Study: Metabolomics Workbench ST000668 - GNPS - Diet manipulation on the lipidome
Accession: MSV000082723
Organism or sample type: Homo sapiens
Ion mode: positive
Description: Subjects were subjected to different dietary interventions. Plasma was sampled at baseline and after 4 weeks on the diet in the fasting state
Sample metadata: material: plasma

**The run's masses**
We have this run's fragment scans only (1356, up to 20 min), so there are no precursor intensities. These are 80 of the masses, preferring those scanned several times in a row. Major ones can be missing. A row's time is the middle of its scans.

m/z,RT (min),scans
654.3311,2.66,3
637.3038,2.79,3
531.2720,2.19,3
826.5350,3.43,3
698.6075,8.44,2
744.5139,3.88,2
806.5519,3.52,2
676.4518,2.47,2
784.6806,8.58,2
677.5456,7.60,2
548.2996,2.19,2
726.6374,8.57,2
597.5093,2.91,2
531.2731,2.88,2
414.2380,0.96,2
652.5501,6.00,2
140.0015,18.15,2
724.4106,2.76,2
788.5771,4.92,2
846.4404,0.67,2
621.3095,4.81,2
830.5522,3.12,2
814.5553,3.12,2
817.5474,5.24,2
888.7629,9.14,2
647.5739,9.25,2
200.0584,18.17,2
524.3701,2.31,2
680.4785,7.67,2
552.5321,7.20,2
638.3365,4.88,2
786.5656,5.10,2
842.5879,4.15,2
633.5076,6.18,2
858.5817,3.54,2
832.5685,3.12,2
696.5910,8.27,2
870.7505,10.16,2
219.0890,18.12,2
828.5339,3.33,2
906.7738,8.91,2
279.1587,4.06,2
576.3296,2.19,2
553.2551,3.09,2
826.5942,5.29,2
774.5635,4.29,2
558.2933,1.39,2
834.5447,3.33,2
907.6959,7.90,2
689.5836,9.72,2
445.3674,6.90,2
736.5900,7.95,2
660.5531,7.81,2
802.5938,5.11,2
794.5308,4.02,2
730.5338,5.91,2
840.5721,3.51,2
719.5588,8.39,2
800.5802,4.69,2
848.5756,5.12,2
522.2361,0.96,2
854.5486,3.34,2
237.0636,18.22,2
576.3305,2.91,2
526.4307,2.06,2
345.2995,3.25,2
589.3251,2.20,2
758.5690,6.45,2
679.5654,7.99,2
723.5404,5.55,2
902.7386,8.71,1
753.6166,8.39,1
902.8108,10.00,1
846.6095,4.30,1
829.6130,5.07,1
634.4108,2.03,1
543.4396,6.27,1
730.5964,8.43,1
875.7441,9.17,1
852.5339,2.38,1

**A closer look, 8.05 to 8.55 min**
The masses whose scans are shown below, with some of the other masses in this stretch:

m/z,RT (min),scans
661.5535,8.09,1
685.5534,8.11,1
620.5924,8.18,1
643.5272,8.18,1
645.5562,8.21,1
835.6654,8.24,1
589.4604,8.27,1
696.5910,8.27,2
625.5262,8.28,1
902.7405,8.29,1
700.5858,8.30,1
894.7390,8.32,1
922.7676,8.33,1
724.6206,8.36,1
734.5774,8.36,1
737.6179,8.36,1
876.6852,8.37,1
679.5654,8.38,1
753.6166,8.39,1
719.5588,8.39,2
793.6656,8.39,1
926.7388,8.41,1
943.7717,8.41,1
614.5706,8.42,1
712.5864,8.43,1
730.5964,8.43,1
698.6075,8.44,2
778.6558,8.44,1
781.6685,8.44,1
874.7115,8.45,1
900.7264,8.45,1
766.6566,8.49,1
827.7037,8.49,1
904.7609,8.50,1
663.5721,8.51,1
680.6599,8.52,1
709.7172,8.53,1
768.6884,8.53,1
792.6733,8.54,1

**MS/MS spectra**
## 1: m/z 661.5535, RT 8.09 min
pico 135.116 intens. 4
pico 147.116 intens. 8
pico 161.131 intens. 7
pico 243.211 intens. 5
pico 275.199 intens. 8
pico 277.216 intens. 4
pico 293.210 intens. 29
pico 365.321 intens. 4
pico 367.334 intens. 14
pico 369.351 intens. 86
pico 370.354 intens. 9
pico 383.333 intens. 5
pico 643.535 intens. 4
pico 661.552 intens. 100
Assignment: Best ion formula, uncertain: C45H73O3+. This ion alone may not settle the call. Confidence 0.90.
Peak assignments: 135.116 C10H15+; 147.116 C11H15+; 243.211 C18H27+; 275.199 C18H27O2+; 277.216 C18H29O2+; 293.210 C18H29O3+; 365.321 C27H41+; 367.334 C27H43+; 369.351 C27H45+; 661.552 C45H73O3+ precursor

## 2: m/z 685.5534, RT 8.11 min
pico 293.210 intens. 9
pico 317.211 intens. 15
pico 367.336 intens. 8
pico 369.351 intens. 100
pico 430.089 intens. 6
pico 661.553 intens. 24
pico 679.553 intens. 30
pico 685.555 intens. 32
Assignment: Best ion formula, uncertain: C47H73O3+. Confidence 0.57.
Peak assignments: 293.210 C18H29O3+; 317.211 C20H29O3+; 367.336 C27H43+; 369.351 C27H45+; 685.555 C47H73O3+ precursor
Candidates, with the chance of each: CCCCCC(O)C=CC1C(=O)C=CC1CC=CCCCC(=O)OC1CCC2(C)C(=CCC3C2CCC2(C)C(C(C)CCCC(C)C)CCC32)C1 as [M+H-H2O]+ 0.12; CCCCCC=CC=C1C(=O)C=CC1CC=CCCCC(=O)OC1CCC2(C)C(=CCC3C2CCC2(C)C(C(C)CCCC(C)C)CCC32)C1 as [M+H]+ (in silico) 0.05; CCCCCC(O)C=CC1C(O)CC(=O)C1CC=CCCCC(=O)OC1CCC2(C)C(=CCC3C2CCC2(C)C(C(C)CCCC(C)C)CCC32)C1 as [M+H-2H2O]+ 0.05; not listed 0.78

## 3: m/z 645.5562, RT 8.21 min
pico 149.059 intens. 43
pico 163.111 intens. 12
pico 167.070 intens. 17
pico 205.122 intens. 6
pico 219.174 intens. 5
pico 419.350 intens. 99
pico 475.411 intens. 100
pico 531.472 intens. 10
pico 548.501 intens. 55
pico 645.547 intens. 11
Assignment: Ranked ion formulas (unconfirmed): C40H73N2O4+, score 0.29.

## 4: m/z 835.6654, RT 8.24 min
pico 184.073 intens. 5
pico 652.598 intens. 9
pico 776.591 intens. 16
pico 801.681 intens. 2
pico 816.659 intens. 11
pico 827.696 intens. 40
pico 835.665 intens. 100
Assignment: The ion is C47H93N2NaO6P+.

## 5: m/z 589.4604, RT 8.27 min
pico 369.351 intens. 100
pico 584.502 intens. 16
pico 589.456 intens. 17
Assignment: Best ion formula, uncertain: C38H62NaO3+. This ion alone may not settle the call. Confidence 0.58.
Peak assignments: 369.351 C27H45+; 589.456 C38H62NaO3+ precursor

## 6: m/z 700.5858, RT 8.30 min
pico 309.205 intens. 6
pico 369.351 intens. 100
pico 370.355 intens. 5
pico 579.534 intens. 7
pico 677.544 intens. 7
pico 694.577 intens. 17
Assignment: Best ion formula, uncertain: C44H78NO5+. Confidence 0.86.
Peak assignments: 309.205 C18H29O4+; 369.351 C27H45+; 579.534 C37H71O4+ (C7H7NO lost)

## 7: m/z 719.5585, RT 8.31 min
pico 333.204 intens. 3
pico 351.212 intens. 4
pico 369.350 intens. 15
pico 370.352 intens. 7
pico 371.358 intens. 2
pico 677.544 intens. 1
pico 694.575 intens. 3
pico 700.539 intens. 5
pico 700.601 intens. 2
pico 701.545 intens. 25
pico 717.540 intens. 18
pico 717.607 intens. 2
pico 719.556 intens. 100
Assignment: Best ion formula, uncertain: C47H75O5+. This scan alone may not settle the call. Confidence 0.75.
Peak assignments: 369.350 C27H45+; 700.539 C47H72O4+•; 701.545 C47H73O4+ (H2O lost); 719.556 C47H75O5+ precursor

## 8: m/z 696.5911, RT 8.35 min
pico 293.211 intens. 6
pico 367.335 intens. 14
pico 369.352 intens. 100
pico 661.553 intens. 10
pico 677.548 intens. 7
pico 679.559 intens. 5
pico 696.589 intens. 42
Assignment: Ion C45H78NO4+, likely [M+NH4]+ of C45H74O4; structure open. Confidence 0.94. Class: Steroids and steroid derivatives.
Peak assignments: 293.211 C18H29O3+; 367.335 C27H43+; 369.352 C27H45+; 661.553 C45H73O3+ (H2O + NH3 lost); 696.589 C45H78NO4+ precursor

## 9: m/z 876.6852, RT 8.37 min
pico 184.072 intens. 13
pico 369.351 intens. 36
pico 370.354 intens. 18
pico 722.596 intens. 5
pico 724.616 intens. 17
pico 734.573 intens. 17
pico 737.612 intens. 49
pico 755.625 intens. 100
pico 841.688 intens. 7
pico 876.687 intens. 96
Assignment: Best ion formula, uncertain: C52H95NO7P+. This scan alone may not settle the call.

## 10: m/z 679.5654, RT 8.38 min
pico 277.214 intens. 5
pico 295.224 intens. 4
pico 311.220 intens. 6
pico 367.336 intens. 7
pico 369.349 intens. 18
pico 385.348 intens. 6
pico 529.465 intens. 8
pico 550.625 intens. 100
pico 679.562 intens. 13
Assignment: Best ion formula, uncertain: C45H75O4+. This ion alone may not settle the call. Much of the strong signal is not assigned to this ion.

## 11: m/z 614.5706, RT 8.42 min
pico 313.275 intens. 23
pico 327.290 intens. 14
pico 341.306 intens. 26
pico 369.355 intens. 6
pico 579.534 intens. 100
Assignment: [M+NH4]+ of DG 34:0, C37H72O5 (rule-based lipid annotation).
Peak assignments: 313.275 C19H37O3+; 327.290 C20H39O3+; 341.306 C21H41O3+; 579.534 C37H71O4+ (H2O + NH3 lost)

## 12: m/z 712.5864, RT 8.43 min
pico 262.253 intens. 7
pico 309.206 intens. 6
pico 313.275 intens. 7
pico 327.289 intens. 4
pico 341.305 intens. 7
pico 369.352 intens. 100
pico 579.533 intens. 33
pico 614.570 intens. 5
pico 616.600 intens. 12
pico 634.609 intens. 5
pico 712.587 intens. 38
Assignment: Best ion formula, uncertain: C45H78NO5+. Confidence 0.59.
Peak assignments: 262.253 C18H32N+; 309.206 C18H29O4+; 313.275 C19H37O3+; 327.289 C20H39O3+; 341.305 C21H41O3+; 369.352 C27H45+; 579.533 C37H71O4+ (C8H7NO lost); 712.587 C45H78NO5+ precursor

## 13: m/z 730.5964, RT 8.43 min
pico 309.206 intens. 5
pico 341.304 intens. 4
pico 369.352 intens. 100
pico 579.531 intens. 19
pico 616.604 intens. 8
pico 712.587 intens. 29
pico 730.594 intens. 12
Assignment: Best ion formula, uncertain: C45H80NO6+. Confidence 0.65.
Peak assignments: 309.206 C18H29O4+; 341.304 C21H41O3+; 369.352 C27H45+; 579.531 C37H71O4+ (C8H9NO2 lost); 616.604 C41H78NO2+ (C4H2O4 lost); 712.587 C45H78NO5+ (H2O lost); 730.594 C45H80NO6+ precursor

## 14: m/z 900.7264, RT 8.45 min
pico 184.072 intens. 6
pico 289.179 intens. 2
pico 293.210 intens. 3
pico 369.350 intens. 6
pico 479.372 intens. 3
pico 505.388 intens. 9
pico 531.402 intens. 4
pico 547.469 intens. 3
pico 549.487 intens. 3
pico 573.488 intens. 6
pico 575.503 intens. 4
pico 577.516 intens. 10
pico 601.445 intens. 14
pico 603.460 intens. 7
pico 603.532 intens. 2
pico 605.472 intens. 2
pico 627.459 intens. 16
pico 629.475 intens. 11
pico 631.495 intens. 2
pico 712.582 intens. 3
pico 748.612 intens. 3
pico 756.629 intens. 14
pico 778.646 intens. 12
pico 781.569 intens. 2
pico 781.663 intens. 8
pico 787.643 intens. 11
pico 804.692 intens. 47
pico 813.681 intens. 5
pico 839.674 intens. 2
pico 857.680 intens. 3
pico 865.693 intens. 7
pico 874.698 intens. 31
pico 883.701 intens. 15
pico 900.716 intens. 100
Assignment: Mass differences fit NH3 to 883.701, H2O + NH3 to 865.693.

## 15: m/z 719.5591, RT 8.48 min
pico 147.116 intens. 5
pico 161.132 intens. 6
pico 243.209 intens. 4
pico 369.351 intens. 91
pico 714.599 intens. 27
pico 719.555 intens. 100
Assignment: By mass alone: 161.132 C12H17+, 147.116 C11H15+. Ranked ion formulas (unconfirmed): C47H75O5+, score 0.33.

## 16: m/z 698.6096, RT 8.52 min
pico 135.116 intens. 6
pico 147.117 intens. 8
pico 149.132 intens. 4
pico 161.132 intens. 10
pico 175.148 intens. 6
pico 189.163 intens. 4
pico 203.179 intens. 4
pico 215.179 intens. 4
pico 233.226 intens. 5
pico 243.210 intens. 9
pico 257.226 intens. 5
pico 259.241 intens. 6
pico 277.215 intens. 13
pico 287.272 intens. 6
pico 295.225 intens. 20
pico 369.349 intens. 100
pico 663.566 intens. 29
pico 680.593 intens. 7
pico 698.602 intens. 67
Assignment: By mass alone: 161.132 C12H17+, 147.117 C11H15+, 135.116 C10H15+. Ranked ion formulas (unconfirmed): C45H80NO4+, score 0.29.

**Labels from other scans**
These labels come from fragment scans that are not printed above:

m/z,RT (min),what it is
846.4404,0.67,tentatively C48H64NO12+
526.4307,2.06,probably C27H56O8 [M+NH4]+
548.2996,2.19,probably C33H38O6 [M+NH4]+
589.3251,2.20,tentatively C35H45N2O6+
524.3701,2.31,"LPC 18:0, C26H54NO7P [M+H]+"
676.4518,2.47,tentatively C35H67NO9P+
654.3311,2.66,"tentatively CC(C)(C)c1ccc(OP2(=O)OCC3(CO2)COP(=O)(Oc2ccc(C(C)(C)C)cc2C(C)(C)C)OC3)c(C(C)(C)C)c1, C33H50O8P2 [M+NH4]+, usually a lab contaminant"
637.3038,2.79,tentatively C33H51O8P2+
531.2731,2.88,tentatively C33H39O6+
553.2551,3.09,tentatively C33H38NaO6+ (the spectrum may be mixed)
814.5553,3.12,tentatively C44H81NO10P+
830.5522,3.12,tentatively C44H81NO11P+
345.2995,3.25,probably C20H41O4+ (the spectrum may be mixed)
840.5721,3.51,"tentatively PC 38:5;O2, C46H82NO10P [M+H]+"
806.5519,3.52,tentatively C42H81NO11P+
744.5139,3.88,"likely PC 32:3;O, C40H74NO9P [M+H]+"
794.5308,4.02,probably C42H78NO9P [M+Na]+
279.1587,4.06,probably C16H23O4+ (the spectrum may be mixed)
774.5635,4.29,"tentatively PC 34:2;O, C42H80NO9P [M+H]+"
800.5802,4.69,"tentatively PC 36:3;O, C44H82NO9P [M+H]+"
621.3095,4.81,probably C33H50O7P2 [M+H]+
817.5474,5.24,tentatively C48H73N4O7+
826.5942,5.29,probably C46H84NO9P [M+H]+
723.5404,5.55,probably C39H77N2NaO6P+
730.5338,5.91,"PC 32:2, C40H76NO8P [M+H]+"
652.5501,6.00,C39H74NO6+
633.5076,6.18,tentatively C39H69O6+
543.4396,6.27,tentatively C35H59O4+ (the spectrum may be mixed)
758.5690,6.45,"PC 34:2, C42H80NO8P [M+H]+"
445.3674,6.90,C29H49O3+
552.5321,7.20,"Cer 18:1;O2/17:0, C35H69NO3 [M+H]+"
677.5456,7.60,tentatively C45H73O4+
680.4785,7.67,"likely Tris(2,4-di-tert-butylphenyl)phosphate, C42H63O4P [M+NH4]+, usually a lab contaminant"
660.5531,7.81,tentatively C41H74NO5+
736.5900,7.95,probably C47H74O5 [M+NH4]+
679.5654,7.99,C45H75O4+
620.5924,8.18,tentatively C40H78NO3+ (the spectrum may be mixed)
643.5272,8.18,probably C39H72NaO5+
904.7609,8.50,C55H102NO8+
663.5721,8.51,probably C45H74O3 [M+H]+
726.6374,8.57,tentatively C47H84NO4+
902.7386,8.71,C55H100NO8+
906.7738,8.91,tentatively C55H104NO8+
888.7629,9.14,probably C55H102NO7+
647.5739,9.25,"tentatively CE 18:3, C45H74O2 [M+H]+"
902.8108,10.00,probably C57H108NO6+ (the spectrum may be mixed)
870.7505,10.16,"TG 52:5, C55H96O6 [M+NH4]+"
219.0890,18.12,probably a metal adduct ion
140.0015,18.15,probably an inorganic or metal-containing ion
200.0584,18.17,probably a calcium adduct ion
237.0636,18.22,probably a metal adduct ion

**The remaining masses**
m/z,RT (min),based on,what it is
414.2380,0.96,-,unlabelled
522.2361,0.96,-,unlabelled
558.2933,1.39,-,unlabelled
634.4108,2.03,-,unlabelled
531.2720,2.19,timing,probably [M+H]+ of the molecule that gives 548.2996 (C33H38O6)
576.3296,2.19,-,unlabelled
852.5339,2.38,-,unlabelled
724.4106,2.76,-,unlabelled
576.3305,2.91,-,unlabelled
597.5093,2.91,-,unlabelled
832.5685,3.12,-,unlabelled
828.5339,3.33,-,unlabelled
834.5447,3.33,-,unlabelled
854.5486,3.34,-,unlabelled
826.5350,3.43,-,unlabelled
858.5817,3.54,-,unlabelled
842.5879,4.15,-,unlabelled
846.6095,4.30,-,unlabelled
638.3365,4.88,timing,probably [M+NH4]+ of the molecule that gives 621.3095 (C33H50O7P2)
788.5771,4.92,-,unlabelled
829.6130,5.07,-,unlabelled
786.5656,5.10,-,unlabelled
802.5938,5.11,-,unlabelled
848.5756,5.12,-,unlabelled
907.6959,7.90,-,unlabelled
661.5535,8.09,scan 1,tentatively C45H73O3+
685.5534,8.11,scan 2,tentatively C47H73O3+
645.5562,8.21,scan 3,unlabelled
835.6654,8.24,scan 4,probably C47H93N2NaO6P+
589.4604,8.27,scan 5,tentatively C38H62NaO3+
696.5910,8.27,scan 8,probably C45H74O4 [M+NH4]+
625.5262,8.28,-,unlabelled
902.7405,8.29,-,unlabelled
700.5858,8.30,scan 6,tentatively C44H78NO5+
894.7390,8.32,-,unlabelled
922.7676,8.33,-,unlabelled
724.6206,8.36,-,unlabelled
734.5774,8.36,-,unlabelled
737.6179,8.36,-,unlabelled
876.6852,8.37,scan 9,tentatively C52H95NO7P+
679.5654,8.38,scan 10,tentatively C45H75O4+ (the spectrum may be mixed)
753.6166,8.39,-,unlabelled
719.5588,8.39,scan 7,tentatively C47H75O5+
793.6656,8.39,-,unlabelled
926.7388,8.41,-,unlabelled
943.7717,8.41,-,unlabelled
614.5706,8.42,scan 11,"DG 34:0, C37H72O5 [M+NH4]+"
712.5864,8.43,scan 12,tentatively C45H78NO5+
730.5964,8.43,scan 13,tentatively C45H80NO6+
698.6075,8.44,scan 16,unlabelled
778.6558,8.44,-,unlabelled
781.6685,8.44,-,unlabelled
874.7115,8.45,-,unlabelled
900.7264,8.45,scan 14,unlabelled
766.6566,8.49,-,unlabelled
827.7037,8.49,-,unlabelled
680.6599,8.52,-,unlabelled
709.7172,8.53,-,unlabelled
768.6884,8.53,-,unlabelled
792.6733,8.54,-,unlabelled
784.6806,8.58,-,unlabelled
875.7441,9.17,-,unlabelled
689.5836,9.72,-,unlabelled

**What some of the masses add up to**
- At 2.19 min, 2 masses probably come from one molecule, C33H38O6: 548.2996 [M+NH4]+ and 531.2720 [M+H]+.
- At 4.81 min, 2 masses probably come from one molecule, C33H50O7P2: 621.3095 [M+H]+ and 638.3365 [M+NH4]+.